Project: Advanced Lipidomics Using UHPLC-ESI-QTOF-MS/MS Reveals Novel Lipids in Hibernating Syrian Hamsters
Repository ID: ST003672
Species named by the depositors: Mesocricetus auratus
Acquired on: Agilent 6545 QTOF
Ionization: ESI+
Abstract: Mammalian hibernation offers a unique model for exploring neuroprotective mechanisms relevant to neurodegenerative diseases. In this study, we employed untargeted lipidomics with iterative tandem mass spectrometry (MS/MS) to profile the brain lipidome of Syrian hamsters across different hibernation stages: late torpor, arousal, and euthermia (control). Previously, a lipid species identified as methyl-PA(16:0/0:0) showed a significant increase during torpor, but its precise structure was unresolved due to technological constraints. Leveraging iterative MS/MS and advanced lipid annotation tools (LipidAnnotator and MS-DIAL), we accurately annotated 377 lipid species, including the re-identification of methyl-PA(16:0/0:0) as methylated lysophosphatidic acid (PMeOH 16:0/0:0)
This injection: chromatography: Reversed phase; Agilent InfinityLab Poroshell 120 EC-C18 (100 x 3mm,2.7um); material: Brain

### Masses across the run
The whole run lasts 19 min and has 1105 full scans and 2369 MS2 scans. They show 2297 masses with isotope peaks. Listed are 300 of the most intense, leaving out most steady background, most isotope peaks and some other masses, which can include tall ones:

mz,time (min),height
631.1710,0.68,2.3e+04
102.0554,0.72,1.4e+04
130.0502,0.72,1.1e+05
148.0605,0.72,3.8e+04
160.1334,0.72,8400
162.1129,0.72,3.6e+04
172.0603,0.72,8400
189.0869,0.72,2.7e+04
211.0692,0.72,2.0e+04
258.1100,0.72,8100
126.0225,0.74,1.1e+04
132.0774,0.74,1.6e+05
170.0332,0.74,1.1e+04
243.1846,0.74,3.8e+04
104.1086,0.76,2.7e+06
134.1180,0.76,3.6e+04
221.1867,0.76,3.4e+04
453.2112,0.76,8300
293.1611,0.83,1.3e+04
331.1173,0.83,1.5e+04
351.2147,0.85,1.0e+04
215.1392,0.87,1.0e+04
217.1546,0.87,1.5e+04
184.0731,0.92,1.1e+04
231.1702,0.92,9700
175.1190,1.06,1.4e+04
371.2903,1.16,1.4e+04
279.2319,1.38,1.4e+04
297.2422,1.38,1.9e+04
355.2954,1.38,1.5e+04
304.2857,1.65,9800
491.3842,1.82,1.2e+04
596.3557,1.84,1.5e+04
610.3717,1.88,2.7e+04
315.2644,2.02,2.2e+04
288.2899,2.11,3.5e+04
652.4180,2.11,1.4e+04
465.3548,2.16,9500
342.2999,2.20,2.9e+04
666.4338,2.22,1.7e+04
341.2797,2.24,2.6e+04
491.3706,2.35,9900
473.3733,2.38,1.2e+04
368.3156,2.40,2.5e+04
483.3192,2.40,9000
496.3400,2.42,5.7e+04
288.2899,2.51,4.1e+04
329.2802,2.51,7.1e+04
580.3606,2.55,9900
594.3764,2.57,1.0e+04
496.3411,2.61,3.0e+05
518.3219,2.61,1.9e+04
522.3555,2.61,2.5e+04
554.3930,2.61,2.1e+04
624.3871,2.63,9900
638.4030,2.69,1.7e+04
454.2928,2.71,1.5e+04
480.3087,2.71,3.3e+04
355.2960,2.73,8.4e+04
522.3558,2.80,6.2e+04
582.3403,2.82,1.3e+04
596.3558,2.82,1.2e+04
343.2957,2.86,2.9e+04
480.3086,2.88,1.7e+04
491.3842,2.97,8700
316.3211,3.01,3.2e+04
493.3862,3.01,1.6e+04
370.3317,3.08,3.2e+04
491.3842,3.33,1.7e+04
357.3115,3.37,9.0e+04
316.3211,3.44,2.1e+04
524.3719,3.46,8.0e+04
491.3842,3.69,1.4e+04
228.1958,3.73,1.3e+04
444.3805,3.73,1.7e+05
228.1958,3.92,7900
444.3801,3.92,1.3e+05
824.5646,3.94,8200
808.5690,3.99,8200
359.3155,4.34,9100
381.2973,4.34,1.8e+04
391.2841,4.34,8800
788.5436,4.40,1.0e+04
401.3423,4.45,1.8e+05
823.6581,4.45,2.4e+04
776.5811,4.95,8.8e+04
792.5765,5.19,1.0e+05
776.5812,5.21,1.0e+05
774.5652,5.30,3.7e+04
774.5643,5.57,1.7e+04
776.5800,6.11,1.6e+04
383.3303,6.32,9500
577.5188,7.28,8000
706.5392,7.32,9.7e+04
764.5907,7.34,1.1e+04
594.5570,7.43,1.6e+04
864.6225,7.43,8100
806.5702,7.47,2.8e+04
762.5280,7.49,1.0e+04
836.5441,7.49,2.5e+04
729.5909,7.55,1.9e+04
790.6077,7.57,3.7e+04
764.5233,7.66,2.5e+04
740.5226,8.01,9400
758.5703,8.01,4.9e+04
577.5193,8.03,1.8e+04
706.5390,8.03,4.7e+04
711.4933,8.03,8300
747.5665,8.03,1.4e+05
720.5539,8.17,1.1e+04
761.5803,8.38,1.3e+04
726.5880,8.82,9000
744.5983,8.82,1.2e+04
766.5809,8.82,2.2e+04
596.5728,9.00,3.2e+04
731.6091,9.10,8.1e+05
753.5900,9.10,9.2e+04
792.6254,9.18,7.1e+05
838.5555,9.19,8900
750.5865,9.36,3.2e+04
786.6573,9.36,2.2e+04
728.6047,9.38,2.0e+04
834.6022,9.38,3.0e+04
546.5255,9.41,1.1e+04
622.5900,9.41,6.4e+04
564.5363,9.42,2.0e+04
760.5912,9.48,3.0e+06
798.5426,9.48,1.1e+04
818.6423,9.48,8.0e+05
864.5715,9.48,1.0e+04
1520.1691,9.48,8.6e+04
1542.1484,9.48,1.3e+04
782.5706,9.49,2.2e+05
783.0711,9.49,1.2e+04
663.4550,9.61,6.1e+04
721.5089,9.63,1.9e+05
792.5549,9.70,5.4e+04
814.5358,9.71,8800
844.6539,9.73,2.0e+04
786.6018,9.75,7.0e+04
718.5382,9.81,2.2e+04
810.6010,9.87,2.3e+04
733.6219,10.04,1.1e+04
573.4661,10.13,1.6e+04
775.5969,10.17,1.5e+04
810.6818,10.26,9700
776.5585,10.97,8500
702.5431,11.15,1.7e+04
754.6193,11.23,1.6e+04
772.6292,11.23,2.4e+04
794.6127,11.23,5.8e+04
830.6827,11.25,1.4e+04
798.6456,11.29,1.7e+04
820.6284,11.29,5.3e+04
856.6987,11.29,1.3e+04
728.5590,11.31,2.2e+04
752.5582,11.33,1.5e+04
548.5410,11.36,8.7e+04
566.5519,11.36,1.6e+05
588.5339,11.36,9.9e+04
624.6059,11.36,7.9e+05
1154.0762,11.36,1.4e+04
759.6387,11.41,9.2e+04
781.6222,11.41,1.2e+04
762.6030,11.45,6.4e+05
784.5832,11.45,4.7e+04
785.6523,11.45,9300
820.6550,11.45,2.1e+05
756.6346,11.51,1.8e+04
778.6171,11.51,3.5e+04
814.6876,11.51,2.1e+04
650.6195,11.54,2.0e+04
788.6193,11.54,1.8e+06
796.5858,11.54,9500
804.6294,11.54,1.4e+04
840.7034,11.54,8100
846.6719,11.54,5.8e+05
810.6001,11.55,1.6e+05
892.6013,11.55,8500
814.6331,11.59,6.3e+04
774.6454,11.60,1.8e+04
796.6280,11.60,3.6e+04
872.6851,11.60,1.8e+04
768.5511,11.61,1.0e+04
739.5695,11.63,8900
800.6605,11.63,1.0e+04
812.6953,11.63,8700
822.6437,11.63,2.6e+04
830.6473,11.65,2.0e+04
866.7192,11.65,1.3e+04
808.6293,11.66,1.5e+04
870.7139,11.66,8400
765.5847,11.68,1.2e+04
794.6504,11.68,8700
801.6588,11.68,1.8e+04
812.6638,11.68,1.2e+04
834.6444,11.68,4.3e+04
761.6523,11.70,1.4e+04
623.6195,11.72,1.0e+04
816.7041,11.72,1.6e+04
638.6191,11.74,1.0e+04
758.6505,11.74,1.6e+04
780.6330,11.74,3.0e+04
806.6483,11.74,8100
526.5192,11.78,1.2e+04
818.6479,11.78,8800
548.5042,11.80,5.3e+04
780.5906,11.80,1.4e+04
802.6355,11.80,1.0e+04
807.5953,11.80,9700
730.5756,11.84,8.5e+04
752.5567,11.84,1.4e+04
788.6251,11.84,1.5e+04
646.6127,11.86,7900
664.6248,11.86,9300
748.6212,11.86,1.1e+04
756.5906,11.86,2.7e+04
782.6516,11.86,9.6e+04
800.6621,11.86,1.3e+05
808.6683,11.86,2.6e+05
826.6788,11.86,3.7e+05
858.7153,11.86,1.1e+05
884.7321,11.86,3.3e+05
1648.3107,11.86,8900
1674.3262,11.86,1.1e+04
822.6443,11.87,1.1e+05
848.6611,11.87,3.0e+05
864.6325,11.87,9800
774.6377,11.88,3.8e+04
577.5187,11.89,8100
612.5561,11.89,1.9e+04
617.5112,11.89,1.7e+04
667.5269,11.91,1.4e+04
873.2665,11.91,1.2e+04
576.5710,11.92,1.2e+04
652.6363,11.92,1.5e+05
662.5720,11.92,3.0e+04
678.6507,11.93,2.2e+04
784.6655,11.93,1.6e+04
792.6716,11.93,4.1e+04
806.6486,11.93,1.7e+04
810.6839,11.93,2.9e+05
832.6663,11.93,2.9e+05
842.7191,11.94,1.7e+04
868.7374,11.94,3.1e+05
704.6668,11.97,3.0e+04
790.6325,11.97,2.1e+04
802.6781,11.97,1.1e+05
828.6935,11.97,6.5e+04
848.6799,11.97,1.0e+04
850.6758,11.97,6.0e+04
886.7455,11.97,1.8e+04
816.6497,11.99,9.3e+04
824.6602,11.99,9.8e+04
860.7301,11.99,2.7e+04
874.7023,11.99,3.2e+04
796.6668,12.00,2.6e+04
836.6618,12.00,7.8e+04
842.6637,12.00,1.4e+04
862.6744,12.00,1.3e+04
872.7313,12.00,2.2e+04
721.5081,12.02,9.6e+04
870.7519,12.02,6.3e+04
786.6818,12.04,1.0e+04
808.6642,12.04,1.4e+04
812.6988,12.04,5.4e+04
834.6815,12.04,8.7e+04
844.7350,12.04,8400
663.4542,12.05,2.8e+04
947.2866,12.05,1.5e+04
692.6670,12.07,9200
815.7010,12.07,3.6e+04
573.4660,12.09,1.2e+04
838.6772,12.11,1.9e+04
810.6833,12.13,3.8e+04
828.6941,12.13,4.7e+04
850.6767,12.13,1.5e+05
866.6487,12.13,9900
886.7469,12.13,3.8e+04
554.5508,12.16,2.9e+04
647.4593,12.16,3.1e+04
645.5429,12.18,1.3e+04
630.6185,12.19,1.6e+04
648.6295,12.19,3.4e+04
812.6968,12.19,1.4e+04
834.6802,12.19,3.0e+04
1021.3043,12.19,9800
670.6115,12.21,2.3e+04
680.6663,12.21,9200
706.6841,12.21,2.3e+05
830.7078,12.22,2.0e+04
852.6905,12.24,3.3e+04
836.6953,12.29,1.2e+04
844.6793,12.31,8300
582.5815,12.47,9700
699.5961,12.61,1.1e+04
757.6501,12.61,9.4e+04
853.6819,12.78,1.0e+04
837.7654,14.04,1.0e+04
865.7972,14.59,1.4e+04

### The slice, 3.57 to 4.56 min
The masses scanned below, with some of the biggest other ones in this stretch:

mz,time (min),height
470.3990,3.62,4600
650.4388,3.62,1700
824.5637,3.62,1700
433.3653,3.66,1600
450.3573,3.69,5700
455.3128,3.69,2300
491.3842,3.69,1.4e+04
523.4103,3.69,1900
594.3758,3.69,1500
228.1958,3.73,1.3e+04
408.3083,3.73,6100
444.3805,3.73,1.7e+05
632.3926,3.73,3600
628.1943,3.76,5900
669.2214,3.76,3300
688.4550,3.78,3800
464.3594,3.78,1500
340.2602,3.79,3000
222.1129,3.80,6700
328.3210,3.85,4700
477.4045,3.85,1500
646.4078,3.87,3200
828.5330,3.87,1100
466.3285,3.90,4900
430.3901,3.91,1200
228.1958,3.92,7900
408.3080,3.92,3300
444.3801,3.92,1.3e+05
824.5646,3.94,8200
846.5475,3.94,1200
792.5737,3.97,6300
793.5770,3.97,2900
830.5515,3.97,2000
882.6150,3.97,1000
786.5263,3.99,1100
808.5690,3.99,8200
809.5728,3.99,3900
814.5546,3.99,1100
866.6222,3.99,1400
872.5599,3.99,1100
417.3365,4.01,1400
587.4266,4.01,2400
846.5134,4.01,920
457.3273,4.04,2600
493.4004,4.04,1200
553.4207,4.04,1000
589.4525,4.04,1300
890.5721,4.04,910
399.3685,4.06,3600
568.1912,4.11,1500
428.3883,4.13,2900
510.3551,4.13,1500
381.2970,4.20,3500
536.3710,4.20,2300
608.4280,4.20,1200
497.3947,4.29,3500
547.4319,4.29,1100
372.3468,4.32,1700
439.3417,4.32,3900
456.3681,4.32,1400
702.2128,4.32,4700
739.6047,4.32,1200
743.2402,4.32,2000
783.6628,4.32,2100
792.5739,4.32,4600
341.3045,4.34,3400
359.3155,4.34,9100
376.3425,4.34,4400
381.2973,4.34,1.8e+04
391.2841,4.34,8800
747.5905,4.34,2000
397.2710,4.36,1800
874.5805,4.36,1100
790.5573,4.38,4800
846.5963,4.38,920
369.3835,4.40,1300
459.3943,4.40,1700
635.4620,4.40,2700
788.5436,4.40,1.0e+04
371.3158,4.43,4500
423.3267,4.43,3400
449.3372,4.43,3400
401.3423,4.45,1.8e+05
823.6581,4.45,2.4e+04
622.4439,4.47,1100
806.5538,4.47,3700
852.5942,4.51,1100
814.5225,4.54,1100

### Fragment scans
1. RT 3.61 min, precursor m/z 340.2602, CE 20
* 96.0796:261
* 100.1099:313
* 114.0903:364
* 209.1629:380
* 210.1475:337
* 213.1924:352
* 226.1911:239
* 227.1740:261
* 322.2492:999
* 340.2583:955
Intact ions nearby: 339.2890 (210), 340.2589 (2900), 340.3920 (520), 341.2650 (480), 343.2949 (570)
Ion formula probably C18H34N3O3+. A better scan would help confirm this.

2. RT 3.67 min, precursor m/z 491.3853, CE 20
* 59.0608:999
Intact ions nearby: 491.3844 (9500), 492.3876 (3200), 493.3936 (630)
Ion formula probably C29H51N2O4+. This ion alone may not settle the call.
Peak formulas, by exact mass:
  59.0608 C2H7N2+

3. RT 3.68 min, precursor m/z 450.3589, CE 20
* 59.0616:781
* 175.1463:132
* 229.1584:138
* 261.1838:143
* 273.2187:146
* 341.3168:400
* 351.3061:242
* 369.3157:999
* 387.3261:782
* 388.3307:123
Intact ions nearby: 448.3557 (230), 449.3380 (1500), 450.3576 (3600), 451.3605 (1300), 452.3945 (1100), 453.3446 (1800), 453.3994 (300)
Ion formula probably C27H48NO4+.
Peak formulas, by exact mass:
  229.1584 C16H21O+
  261.1838 C17H25O2+
  369.3157 C26H41O+
  387.3261 C26H43O2+ (loss of CH5NO2)

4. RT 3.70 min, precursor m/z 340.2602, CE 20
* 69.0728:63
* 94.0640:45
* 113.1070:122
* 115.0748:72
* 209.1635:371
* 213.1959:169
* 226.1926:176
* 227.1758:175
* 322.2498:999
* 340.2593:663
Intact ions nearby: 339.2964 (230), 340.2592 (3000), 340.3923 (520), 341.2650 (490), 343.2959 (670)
Ion C18H34N3O3+, likely [M+H]+ of C18H33N3O3; structure open.
Candidates for C18H33N3O3 [M+H]+, with the chance of each:
  20% O=C1CCCCCNC(=O)CCCCCNC(=O)CCCCCN1
  15% O=C1CCCCCNC(=O)CCCCC(=O)NCCCCCCN1 (in silico)
  65% none of these
Peak formulas, by exact mass:
  113.1070 C6H13N2+
  115.0748 C6H11O2+
  213.1959 C12H25N2O+
  227.1758 C12H23N2O2+
  322.2498 C18H32N3O2+ (loss of H2O)
  340.2593 precursor

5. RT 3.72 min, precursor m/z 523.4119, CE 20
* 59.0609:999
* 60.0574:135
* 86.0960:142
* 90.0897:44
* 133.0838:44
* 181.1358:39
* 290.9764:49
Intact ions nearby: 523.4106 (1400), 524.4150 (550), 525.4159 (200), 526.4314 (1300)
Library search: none. Formula candidates: C30H55N2O5+ 0.41. Small ions: 86.0960 C5H12N+, 59.0609 C2H7N2+.

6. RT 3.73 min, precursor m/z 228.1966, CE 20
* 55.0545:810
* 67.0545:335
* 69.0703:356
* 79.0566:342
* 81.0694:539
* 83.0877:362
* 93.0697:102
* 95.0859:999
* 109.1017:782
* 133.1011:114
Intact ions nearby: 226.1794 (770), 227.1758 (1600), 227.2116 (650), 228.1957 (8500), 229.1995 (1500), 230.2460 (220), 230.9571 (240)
The ion is C13H26NO2+.
Peak formulas, by exact mass:
  55.0545 C4H7+
  67.0545 C5H7+
  69.0703 C5H9+
  81.0694 C6H9+
  93.0697 C7H9+
  95.0859 C7H11+
  109.1017 C8H13+
  133.1011 C10H13+

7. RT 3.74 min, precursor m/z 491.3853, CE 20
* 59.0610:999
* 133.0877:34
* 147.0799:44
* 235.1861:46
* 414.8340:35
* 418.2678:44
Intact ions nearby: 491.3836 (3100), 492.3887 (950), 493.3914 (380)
Ion formula probably C29H51N2O4+. This ion alone may not settle the call.
Peak formulas, by exact mass:
  59.0610 C2H7N2+
  147.0799 C10H11O+

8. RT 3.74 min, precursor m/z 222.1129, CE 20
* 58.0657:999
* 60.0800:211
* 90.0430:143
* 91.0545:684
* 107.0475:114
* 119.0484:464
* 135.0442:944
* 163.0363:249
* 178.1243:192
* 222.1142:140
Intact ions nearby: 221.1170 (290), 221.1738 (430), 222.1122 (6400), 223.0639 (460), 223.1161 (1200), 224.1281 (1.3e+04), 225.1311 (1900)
The ion is C12H16NO3+.
Peak formulas, by exact mass:
  58.0657 C3H8N+
  60.0800 C3H10N+
  91.0545 C7H7+
  119.0484 C8H7O+
  135.0442 C8H7O2+ (loss of C4H9NO)
  222.1142 precursor

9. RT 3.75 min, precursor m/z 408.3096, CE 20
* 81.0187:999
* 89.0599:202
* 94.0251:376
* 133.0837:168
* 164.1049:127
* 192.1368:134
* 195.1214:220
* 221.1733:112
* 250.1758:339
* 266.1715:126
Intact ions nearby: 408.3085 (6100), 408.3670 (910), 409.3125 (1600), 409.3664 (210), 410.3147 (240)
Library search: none. No confident formula. Small ions: 89.0599 C4H9O2+.

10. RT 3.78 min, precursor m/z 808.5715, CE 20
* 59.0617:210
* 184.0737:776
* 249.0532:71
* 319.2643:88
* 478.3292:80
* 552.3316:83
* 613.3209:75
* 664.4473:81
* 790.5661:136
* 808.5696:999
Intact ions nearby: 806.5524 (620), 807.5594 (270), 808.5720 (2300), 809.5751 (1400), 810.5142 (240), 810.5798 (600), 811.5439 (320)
Probably PC 34:1;O3, C42H82NO11P, as [M+H]+.
Peak formulas, by exact mass:
  184.0737 C5H15NO4P+
  478.3292 C24H49NO6P+
  808.5696 precursor

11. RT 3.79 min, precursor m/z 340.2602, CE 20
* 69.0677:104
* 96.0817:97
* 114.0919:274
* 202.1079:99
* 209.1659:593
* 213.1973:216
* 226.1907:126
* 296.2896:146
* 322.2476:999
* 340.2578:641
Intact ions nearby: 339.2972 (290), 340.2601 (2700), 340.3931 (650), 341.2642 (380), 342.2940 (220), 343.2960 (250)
Ion formula probably C18H34N3O3+. The call may need more than this one scan.
Candidates for C18H33N3O3 [M+H]+, with the chance of each:
  38% O=C1CCCCCNC(=O)CCCCCNC(=O)CCCCCN1
  62% none of these
Peak formulas, by exact mass:
  96.0817 C6H10N+
  114.0919 C6H12NO+
  226.1907 C12H24N3O+
  322.2476 C18H32N3O2+ (loss of H2O)
  340.2578 precursor

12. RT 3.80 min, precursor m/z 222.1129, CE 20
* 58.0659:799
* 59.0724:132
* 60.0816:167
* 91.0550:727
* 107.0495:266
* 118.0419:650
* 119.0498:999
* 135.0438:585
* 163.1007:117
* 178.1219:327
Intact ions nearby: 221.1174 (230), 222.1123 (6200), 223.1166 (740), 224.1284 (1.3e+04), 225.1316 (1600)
The ion is C12H16NO3+.
Peak formulas, by exact mass:
  58.0659 C3H8N+
  60.0816 C3H10N+
  91.0550 C7H7+
  107.0495 C7H7O+
  118.0419 C8H6O+•
  119.0498 C8H7O+
  135.0438 C8H7O2+ (loss of C4H9NO)
  178.1219 C11H16NO+ (loss of CO2)

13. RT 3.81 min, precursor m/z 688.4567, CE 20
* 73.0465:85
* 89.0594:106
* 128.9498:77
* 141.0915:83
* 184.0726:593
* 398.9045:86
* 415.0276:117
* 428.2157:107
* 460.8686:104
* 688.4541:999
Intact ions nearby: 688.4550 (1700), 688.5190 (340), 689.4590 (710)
Probably PS 30:1, C36H68NO10P, as [M+H-H2O]+.
Peak formulas, by exact mass:
  141.0915 C8H13O2+
  184.0726 C5H15NO4P+
  688.4541 precursor

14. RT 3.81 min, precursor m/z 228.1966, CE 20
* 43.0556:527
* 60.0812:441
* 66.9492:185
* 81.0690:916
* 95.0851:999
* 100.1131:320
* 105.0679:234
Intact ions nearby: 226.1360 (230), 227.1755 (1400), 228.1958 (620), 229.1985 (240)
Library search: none. No confident formula. Small ions: 95.0851 C7H11+, 60.0812 C3H10N+.

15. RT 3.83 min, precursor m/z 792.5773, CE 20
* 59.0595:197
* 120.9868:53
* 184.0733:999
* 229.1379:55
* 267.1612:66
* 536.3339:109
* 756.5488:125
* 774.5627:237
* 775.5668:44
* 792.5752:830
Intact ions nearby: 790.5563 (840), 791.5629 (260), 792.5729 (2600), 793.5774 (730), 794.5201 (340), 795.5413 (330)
Probably PC 34:1;O2, C42H82NO10P, as [M+H]+. A better scan would help confirm this.
Peak formulas, by exact mass:
  184.0733 C5H15NO4P+
  536.3339 C26H51NO8P+
  774.5627 C42H81NO9P+ (loss of H2O)
  792.5752 precursor

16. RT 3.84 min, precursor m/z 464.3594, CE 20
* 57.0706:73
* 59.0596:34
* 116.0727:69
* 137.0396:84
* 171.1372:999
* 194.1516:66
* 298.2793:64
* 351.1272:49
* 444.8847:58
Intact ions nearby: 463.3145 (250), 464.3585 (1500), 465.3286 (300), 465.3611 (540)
Ion formula probably C24H50NO7+. The call may need more than this one scan.
Candidates for C24H46O7 [M+NH4]+, with the chance of each:
  48% Tetraethylene glycol di(2-ethylhexanoate), CCCCC(CC)C(=O)OCCOCCOCCOCCOC(=O)C(CC)CCCC
  3% 2-[2-[2-(2-octanoyloxyethoxy)ethoxy]ethoxy]ethyl octanoate, CCCCCCCC(=O)OCCOCCOCCOCCOC(=O)CCCCCCC
  49% none of these
Peak formulas, by exact mass:
  57.0706 C4H9+
  171.1372 C10H19O2+

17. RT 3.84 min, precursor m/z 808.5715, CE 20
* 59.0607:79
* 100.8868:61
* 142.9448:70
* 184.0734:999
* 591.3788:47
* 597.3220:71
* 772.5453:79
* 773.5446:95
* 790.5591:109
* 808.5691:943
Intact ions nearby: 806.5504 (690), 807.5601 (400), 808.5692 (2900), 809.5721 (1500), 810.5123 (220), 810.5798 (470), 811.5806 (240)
Ion formula probably C42H83NO11P+.
Peak formulas, by exact mass:
  184.0734 C5H15NO4P+
  772.5453 C42H79NO9P+ (loss of 2 H2O)
  790.5591 C42H81NO10P+ (loss of H2O)
  808.5691 precursor

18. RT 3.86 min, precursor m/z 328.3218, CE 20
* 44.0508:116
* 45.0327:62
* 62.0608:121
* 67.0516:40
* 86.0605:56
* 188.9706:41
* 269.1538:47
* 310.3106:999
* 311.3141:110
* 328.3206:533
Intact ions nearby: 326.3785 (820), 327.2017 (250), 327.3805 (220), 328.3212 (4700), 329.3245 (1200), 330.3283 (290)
The ion is C20H42NO2+.
Candidates for C20H41NO2 [M+H]+, with the chance of each:
  7% N,N-Dimethylsphingosine, CCCCCCCCCCCCCC=CC(O)C(CO)N(C)C
  5% 12-hydroxy-N,N-dimethyloctadecanamide, CCCCCCC(O)CCCCCCCCCCC(=O)N(C)C
  3% NAE 18:0, CCCCCCCCCCCCCCCCCC(=O)NCCO
  85% none of these
Peak formulas, by exact mass:
  45.0327 C2H5O+
  62.0608 C2H8NO+
  86.0605 C4H8NO+
  310.3106 C20H40NO+ (loss of H2O)
  328.3206 precursor

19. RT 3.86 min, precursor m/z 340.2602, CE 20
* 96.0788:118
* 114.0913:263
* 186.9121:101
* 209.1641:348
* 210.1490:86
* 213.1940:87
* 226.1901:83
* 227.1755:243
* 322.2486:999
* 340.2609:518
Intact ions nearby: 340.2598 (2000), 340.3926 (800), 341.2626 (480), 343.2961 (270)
Ion C18H34N3O3+, likely [M+H]+ of C18H33N3O3; structure open.
Candidates for C18H33N3O3 [M+H]+, with the chance of each:
  20% O=C1CCCCCNC(=O)CCCCCNC(=O)CCCCCN1
  15% O=C1CCCCCNC(=O)CCCCC(=O)NCCCCCCN1 (in silico)
  65% none of these
Peak formulas, by exact mass:
  114.0913 C6H12NO+
  209.1641 C12H21N2O+
  210.1490 C12H20NO2+
  227.1755 C12H23N2O2+
  322.2486 C18H32N3O2+ (loss of H2O)
  340.2609 precursor

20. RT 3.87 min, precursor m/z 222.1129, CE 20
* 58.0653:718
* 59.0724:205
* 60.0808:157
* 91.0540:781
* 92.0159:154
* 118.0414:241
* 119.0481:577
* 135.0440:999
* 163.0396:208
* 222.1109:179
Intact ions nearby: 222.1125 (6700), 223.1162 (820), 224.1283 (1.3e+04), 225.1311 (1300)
The ion is C12H16NO3+.
Peak formulas, by exact mass:
  58.0653 C3H8N+
  60.0808 C3H10N+
  91.0540 C7H7+
  118.0414 C8H6O+•
  119.0481 C8H7O+
  135.0440 C8H7O2+ (loss of C4H9NO)
  163.0396 C9H7O3+ (loss of C3H9N)
  222.1109 precursor

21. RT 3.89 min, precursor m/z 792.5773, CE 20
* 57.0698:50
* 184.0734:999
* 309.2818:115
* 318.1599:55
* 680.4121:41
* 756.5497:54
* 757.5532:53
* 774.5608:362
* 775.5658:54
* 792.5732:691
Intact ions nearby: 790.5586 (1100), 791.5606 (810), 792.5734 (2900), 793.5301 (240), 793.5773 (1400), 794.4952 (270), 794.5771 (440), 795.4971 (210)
Probably PC 34:1;O2, C42H82NO10P, as [M+H]+.
Peak formulas, by exact mass:
  57.0698 C4H9+
  184.0734 C5H15NO4P+
  774.5608 C42H81NO9P+ (loss of H2O)
  792.5732 precursor

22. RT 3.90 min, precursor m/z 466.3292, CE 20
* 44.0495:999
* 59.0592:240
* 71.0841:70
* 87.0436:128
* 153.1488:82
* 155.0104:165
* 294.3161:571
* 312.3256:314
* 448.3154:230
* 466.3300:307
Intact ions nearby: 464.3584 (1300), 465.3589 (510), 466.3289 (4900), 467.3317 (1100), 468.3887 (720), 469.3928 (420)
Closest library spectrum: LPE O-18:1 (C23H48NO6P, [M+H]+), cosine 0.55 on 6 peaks; too weak to name it. Formula candidates: C25H44N3O5+ 0.88. The first would be C25H43N3O5 as [M+H]+. If C25H44N3O5+: peaks explained: 448.3154 C25H42N3O4+, 294.3161 C20H40N+, 87.0436 C4H7O2+, 44.0495 C2H6N+.

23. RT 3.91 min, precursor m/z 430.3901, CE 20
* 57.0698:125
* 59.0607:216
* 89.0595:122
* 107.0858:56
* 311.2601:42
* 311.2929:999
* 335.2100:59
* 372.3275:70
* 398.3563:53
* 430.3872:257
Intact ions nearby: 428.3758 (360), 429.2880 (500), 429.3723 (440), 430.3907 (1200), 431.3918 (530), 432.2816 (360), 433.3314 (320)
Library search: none. No confident formula. Small ions: 107.0858 C8H11+, 89.0595 C4H9O2+, 59.0607 C2H7N2+, 57.0698 C4H9+.

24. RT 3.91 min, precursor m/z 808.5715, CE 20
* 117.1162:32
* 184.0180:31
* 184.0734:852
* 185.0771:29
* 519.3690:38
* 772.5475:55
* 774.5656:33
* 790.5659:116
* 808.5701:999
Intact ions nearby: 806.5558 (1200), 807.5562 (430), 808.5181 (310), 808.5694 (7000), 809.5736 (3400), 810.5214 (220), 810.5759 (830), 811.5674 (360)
Ion C42H83NO11P+, likely [M+H]+ of C42H82NO11P; structure open. Likely class: Glycerophospholipids.
Candidates, with the chance of each:
  43% CCCCCCCCCCCCCCCC(=O)OCC(COP(=O)([O-])OCC[N+](C)(C)C)OC(=O)CCCCCCCC1OOC(CCCCCCCC)O1 as [M+H]+
  5% CCCCCCCCCCCCCCCC(=O)OCC(COP(=O)(O)OCC[N+](C)(C)C)OC(=O)CCCCCCCC1OOOC1CCCCCCCC as [M]+
  52% none of these
Peak formulas, by exact mass:
  184.0734 C5H15NO4P+
  772.5475 C42H79NO9P+ (loss of 2 H2O)
  808.5701 precursor

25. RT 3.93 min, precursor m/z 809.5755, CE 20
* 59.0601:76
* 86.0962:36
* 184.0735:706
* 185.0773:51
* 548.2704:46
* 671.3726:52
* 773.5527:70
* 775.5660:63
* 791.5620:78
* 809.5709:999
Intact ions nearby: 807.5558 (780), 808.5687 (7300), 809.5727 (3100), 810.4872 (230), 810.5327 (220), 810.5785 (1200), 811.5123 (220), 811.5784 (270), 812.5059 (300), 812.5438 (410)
Ion formula probably C42H83NO11P+. What was isolated is the M+1 isotope of that ion.

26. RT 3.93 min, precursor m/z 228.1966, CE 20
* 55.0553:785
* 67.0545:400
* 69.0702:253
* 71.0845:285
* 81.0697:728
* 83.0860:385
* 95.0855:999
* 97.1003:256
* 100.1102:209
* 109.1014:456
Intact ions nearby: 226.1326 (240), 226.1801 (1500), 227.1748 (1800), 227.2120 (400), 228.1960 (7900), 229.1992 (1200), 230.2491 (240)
The ion is C13H26NO2+.
Candidates for C13H25NO2 [M+H]+, with the chance of each:
  35% 13-aminotridec-8-enoic acid, NCCCCC=CCCCCCCC(=O)O
  65% none of these
Peak formulas, by exact mass:
  67.0545 C5H7+
  69.0702 C5H9+
  71.0845 C5H11+
  81.0697 C6H9+
  83.0860 C6H11+
  95.0855 C7H11+
  97.1003 C7H13+
  109.1014 C8H13+

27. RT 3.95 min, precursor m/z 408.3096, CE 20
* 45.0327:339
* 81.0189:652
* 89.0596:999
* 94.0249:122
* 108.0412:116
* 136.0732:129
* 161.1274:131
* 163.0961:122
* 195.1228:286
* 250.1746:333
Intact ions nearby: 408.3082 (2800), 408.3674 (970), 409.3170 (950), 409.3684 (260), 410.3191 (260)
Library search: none. No confident formula. Small ions: 89.0596 C4H9O2+.

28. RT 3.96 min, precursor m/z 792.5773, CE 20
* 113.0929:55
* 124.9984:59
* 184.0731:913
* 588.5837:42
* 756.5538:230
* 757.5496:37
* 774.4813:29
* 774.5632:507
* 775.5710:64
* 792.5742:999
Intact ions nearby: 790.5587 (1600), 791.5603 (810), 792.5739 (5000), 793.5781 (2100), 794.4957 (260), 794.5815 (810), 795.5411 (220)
Probably PC 34:1;O2, C42H82NO10P, as [M+H]+.
Peak formulas, by exact mass:
  184.0731 C5H15NO4P+
  756.5538 C42H79NO8P+ (loss of 2 H2O)
  774.5632 C42H81NO9P+ (loss of H2O)
  792.5742 precursor

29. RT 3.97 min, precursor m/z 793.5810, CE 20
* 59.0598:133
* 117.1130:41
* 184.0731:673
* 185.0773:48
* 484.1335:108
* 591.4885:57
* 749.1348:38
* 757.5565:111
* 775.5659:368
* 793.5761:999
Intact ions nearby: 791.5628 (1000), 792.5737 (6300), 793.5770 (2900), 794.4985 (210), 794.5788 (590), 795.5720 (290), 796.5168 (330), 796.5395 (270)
The ion is C42H83NO10P+. What was isolated is the M+1 isotope of that ion.

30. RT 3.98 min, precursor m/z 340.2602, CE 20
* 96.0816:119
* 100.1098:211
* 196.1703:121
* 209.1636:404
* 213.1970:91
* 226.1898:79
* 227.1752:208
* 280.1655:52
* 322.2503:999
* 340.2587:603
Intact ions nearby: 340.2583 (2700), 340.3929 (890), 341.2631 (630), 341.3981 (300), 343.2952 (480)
Ion formula probably C18H34N3O3+. The call may need more than this one scan.

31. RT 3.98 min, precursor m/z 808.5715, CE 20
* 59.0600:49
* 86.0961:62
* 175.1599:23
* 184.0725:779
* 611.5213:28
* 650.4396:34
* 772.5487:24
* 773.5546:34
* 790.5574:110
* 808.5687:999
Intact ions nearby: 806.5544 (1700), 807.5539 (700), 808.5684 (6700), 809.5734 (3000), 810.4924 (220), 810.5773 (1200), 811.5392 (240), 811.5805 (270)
Ion C42H83NO11P+, likely [M+H]+ of C42H82NO11P; structure open.
Candidates for C42H82NO11P [M+H]+, with the chance of each:
  44% CCCCCCCCCCCCCCCC(=O)OCC(COP(=O)([O-])OCC[N+](C)(C)C)OC(=O)CCCCCCCC1OOC(CCCCCCCC)O1
  56% none of these
Peak formulas, by exact mass:
  86.0961 C5H12N+
  184.0725 C5H15NO4P+
  650.4396 C33H65NO9P+
  790.5574 C42H81NO10P+ (loss of H2O)
  808.5687 precursor

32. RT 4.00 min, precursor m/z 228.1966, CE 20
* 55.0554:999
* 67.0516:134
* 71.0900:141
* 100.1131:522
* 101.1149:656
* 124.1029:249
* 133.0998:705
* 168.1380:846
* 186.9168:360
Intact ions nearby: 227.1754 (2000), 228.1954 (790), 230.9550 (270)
Ion formula probably C13H26NO2+.

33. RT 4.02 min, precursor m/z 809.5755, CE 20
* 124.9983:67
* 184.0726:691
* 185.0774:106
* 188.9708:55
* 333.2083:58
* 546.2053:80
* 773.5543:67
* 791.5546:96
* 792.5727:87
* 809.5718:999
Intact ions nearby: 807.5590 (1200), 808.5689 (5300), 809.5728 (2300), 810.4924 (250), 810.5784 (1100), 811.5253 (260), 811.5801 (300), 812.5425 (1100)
Ion formula probably C42H83NO11P+. What was isolated is the M+1 isotope of that ion.

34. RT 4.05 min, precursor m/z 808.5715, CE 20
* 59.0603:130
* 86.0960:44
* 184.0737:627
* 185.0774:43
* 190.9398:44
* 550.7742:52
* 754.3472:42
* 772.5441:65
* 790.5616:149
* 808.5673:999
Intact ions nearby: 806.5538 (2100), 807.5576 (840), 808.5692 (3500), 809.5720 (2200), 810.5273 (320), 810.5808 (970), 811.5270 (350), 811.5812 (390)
Ion formula probably C42H83NO11P+. Likely class: Glycerophospholipids.
Candidates, with the chance of each:
  19% CCCCCCCCCCCCCCCC(=O)OCC(COP(=O)([O-])OCC[N+](C)(C)C)OC(=O)CCCCCCCC1OOC(CCCCCCCC)O1 as [M+H]+
  4% CCCCCCCCCCCCCCCC(=O)OCC(COP(=O)(O)OCC[N+](C)(C)C)OC(=O)CCCCCCCC1OOOC1CCCCCCCC as [M]+
  77% none of these
Peak formulas, by exact mass:
  86.0960 C5H12N+
  184.0737 C5H15NO4P+
  790.5616 C42H81NO10P+ (loss of H2O)
  808.5673 precursor

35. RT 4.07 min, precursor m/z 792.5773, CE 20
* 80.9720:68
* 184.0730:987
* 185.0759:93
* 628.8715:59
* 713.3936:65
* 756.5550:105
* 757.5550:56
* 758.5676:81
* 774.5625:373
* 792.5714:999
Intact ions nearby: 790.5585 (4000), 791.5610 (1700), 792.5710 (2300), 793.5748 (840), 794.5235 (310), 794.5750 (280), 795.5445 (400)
Probably PC 34:1;O2, C42H82NO10P, as [M+H]+.
Peak formulas, by exact mass:
  184.0730 C5H15NO4P+
  756.5550 C42H79NO8P+ (loss of 2 H2O)
  774.5625 C42H81NO9P+ (loss of H2O)
  792.5714 precursor

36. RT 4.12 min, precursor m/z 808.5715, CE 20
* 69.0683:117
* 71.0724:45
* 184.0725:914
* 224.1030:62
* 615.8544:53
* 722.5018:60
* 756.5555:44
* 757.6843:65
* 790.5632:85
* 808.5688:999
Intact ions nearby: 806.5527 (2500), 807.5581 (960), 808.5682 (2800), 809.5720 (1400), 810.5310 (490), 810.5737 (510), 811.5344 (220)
Ion C42H83NO11P+, likely [M+H]+ of C42H82NO11P; structure open.
Candidates, with the chance of each:
  39% CCCCCCCCCCCCCCCC(=O)OCC(COP(=O)([O-])OCC[N+](C)(C)C)OC(=O)CCCCCCCC1OOC(CCCCCCCC)O1 as [M+H]+
  5% CCCCCCCCCCCCCCCC(=O)OCC(COP(=O)(O)OCC[N+](C)(C)C)OC(=O)CCCCCCCC1OOOC1CCCCCCCC as [M]+
  3% CCCCCCCCCCCCCCCC(=O)OCC(COP(=O)(O)OCCN(C)CC)OC(=O)CCCCCCCC1OOC(CCCCCCCC)O1 as [M+H]+
  53% none of these
Peak formulas, by exact mass:
  184.0725 C5H15NO4P+
  808.5688 precursor

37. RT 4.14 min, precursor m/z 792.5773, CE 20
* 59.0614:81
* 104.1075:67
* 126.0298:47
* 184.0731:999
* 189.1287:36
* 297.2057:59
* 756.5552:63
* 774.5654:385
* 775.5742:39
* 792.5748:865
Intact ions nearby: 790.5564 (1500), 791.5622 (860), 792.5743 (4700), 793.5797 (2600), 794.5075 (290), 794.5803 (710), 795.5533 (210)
[M+H]+ of PC 34:1;O2, C42H82NO10P.
Peak formulas, by exact mass:
  104.1075 C5H14NO+
  184.0731 C5H15NO4P+
  297.2057 C17H29O4+
  756.5552 C42H79NO8P+ (loss of 2 H2O)
  774.5654 C42H81NO9P+ (loss of H2O)
  792.5748 precursor

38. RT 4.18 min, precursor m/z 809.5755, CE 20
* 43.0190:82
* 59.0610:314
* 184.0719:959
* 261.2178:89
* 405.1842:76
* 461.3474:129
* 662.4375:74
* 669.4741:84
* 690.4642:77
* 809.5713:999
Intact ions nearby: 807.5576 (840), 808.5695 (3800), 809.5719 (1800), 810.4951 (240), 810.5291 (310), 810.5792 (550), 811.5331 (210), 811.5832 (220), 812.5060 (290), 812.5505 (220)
Ion formula probably C42H83NO11P+. What was isolated is the M+1 isotope of that ion.

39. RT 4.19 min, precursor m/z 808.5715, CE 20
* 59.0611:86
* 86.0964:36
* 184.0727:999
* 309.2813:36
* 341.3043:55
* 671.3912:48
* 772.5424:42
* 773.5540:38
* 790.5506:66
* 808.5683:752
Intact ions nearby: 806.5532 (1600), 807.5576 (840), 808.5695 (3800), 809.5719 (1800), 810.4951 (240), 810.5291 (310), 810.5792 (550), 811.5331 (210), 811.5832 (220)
Ion C42H83NO11P+, likely [M+H]+ of C42H82NO11P; structure open. Likely class: Glycerophospholipids.
Peak formulas, by exact mass:
  184.0727 C5H15NO4P+
  341.3043 C21H41O3+
  808.5683 precursor

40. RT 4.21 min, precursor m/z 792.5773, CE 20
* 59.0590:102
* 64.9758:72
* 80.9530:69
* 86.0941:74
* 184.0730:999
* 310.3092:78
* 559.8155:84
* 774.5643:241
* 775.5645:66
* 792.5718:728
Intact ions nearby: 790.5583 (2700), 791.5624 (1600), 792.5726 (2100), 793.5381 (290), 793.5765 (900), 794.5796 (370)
Tentatively the lipid PC 34:1;O2 (C42H82NO10P, [M+H]+).
Peak formulas, by exact mass:
  184.0730 C5H15NO4P+
  310.3092 C20H40NO+
  774.5643 C42H81NO9P+ (loss of H2O)
  792.5718 precursor

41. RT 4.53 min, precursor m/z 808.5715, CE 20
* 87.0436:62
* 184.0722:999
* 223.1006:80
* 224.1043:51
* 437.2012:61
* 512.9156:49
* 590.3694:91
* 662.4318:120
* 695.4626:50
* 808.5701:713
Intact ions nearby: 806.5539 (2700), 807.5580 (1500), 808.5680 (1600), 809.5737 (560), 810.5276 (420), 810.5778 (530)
Ion formula probably C42H83NO11P+. Likely class: Glycerophospholipids.
Candidates, with the chance of each:
  39% CCCCCCCCCCCCCCCC(=O)OCC(COP(=O)([O-])OCC[N+](C)(C)C)OC(=O)CCCCCCCC1OOC(CCCCCCCC)O1 as [M+H]+
  5% CCCCCCCCCCCCCCCC(=O)OCC(COP(=O)(O)OCC[N+](C)(C)C)OC(=O)CCCCCCCC1OOOC1CCCCCCCC as [M]+
  56% none of these
Peak formulas, by exact mass:
  87.0436 C4H7O2+
  184.0722 C5H15NO4P+
  224.1043 C8H19NO4P+
  695.4626 C39H68O8P+
  808.5701 precursor

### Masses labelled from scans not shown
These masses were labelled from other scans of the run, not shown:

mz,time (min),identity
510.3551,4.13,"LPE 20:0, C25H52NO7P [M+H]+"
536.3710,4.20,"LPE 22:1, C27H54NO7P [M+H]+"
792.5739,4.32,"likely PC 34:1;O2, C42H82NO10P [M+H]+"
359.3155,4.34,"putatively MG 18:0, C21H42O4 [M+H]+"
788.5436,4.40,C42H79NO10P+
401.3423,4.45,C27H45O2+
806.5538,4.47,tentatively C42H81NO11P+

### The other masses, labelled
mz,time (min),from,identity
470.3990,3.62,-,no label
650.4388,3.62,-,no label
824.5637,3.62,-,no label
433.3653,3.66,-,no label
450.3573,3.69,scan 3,tentatively C27H48NO4+
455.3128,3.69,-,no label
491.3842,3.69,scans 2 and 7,tentatively C29H51N2O4+
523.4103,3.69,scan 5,no label
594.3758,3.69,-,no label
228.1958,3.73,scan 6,C13H26NO2+
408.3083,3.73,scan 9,no label
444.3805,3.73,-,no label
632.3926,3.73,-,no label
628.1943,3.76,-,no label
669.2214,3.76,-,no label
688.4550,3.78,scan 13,"likely PS 30:1, C36H68NO10P [M+H-H2O]+"
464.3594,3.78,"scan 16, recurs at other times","tentatively C24H50NO7+ (perhaps background, or a peak's tail)"
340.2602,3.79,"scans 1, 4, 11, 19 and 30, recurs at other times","probably C18H33N3O3 [M+H]+ (perhaps background, or a peak's tail)"
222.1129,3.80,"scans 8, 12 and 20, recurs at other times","C12H16NO3+ (perhaps background, or a peak's tail)"
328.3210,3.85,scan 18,C20H42NO2+
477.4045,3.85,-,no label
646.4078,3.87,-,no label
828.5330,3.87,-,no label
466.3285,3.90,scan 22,no label
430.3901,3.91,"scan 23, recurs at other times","no label (perhaps background, or a peak's tail)"
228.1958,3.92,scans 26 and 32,C13H26NO2+
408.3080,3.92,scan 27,no label
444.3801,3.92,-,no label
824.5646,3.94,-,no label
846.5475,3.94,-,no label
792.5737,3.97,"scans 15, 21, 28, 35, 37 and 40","likely PC 34:1;O2, C42H82NO10P [M+H]+"
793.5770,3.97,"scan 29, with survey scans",probably an isotope peak of 792.5737
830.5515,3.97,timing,probably [M+Na]+ of the molecule that gives 808.5690 (likely PC 34:1;O3)
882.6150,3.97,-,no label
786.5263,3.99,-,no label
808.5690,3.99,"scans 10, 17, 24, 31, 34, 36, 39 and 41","likely PC 34:1;O3, C42H82NO11P [M+H]+"
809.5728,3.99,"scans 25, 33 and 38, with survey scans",probably an isotope peak of 808.5690
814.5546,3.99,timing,probably [M+Na]+ of the molecule that gives 792.5737 (likely PC 34:1;O2)
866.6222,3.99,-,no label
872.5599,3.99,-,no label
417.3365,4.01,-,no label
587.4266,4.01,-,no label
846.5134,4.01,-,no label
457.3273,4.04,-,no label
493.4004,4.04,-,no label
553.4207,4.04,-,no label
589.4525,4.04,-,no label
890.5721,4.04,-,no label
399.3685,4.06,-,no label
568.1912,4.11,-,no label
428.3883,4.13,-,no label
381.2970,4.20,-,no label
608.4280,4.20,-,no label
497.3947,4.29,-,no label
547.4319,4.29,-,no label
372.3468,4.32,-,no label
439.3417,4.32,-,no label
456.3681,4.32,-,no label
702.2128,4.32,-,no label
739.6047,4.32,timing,probably [2M+Na]+ of the molecule that gives 359.3155 (putatively MG 18:0)
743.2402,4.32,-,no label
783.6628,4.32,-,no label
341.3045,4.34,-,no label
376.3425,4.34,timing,probably [M+NH4]+ of the molecule that gives 359.3155 (putatively MG 18:0)
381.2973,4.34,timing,probably [M+Na]+ of the molecule that gives 359.3155 (putatively MG 18:0)
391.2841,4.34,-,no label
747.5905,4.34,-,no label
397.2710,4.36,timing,probably [M+K]+ of the molecule that gives 359.3155 (putatively MG 18:0)
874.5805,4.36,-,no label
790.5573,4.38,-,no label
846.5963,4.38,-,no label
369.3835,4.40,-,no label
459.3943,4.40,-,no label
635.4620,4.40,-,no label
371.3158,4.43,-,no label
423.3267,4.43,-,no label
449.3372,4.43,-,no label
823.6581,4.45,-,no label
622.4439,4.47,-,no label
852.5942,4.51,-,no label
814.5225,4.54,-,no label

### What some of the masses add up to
- At 3.97 min, 2 masses probably come from one molecule, likely PC 34:1;O2 (C42H82NO10P): 792.5737 [M+H]+ and 814.5546 [M+Na]+.
- At 3.99 min, 2 masses probably come from one molecule, likely PC 34:1;O3 (C42H82NO11P): 808.5690 [M+H]+ and 830.5515 [M+Na]+.
- At 4.34 min, 5 masses probably come from one molecule, putatively MG 18:0 (C21H42O4): 359.3155 [M+H]+, 381.2973 [M+Na]+, 376.3425 [M+NH4]+, 397.2710 [M+K]+ and 739.6047 [2M+Na]+.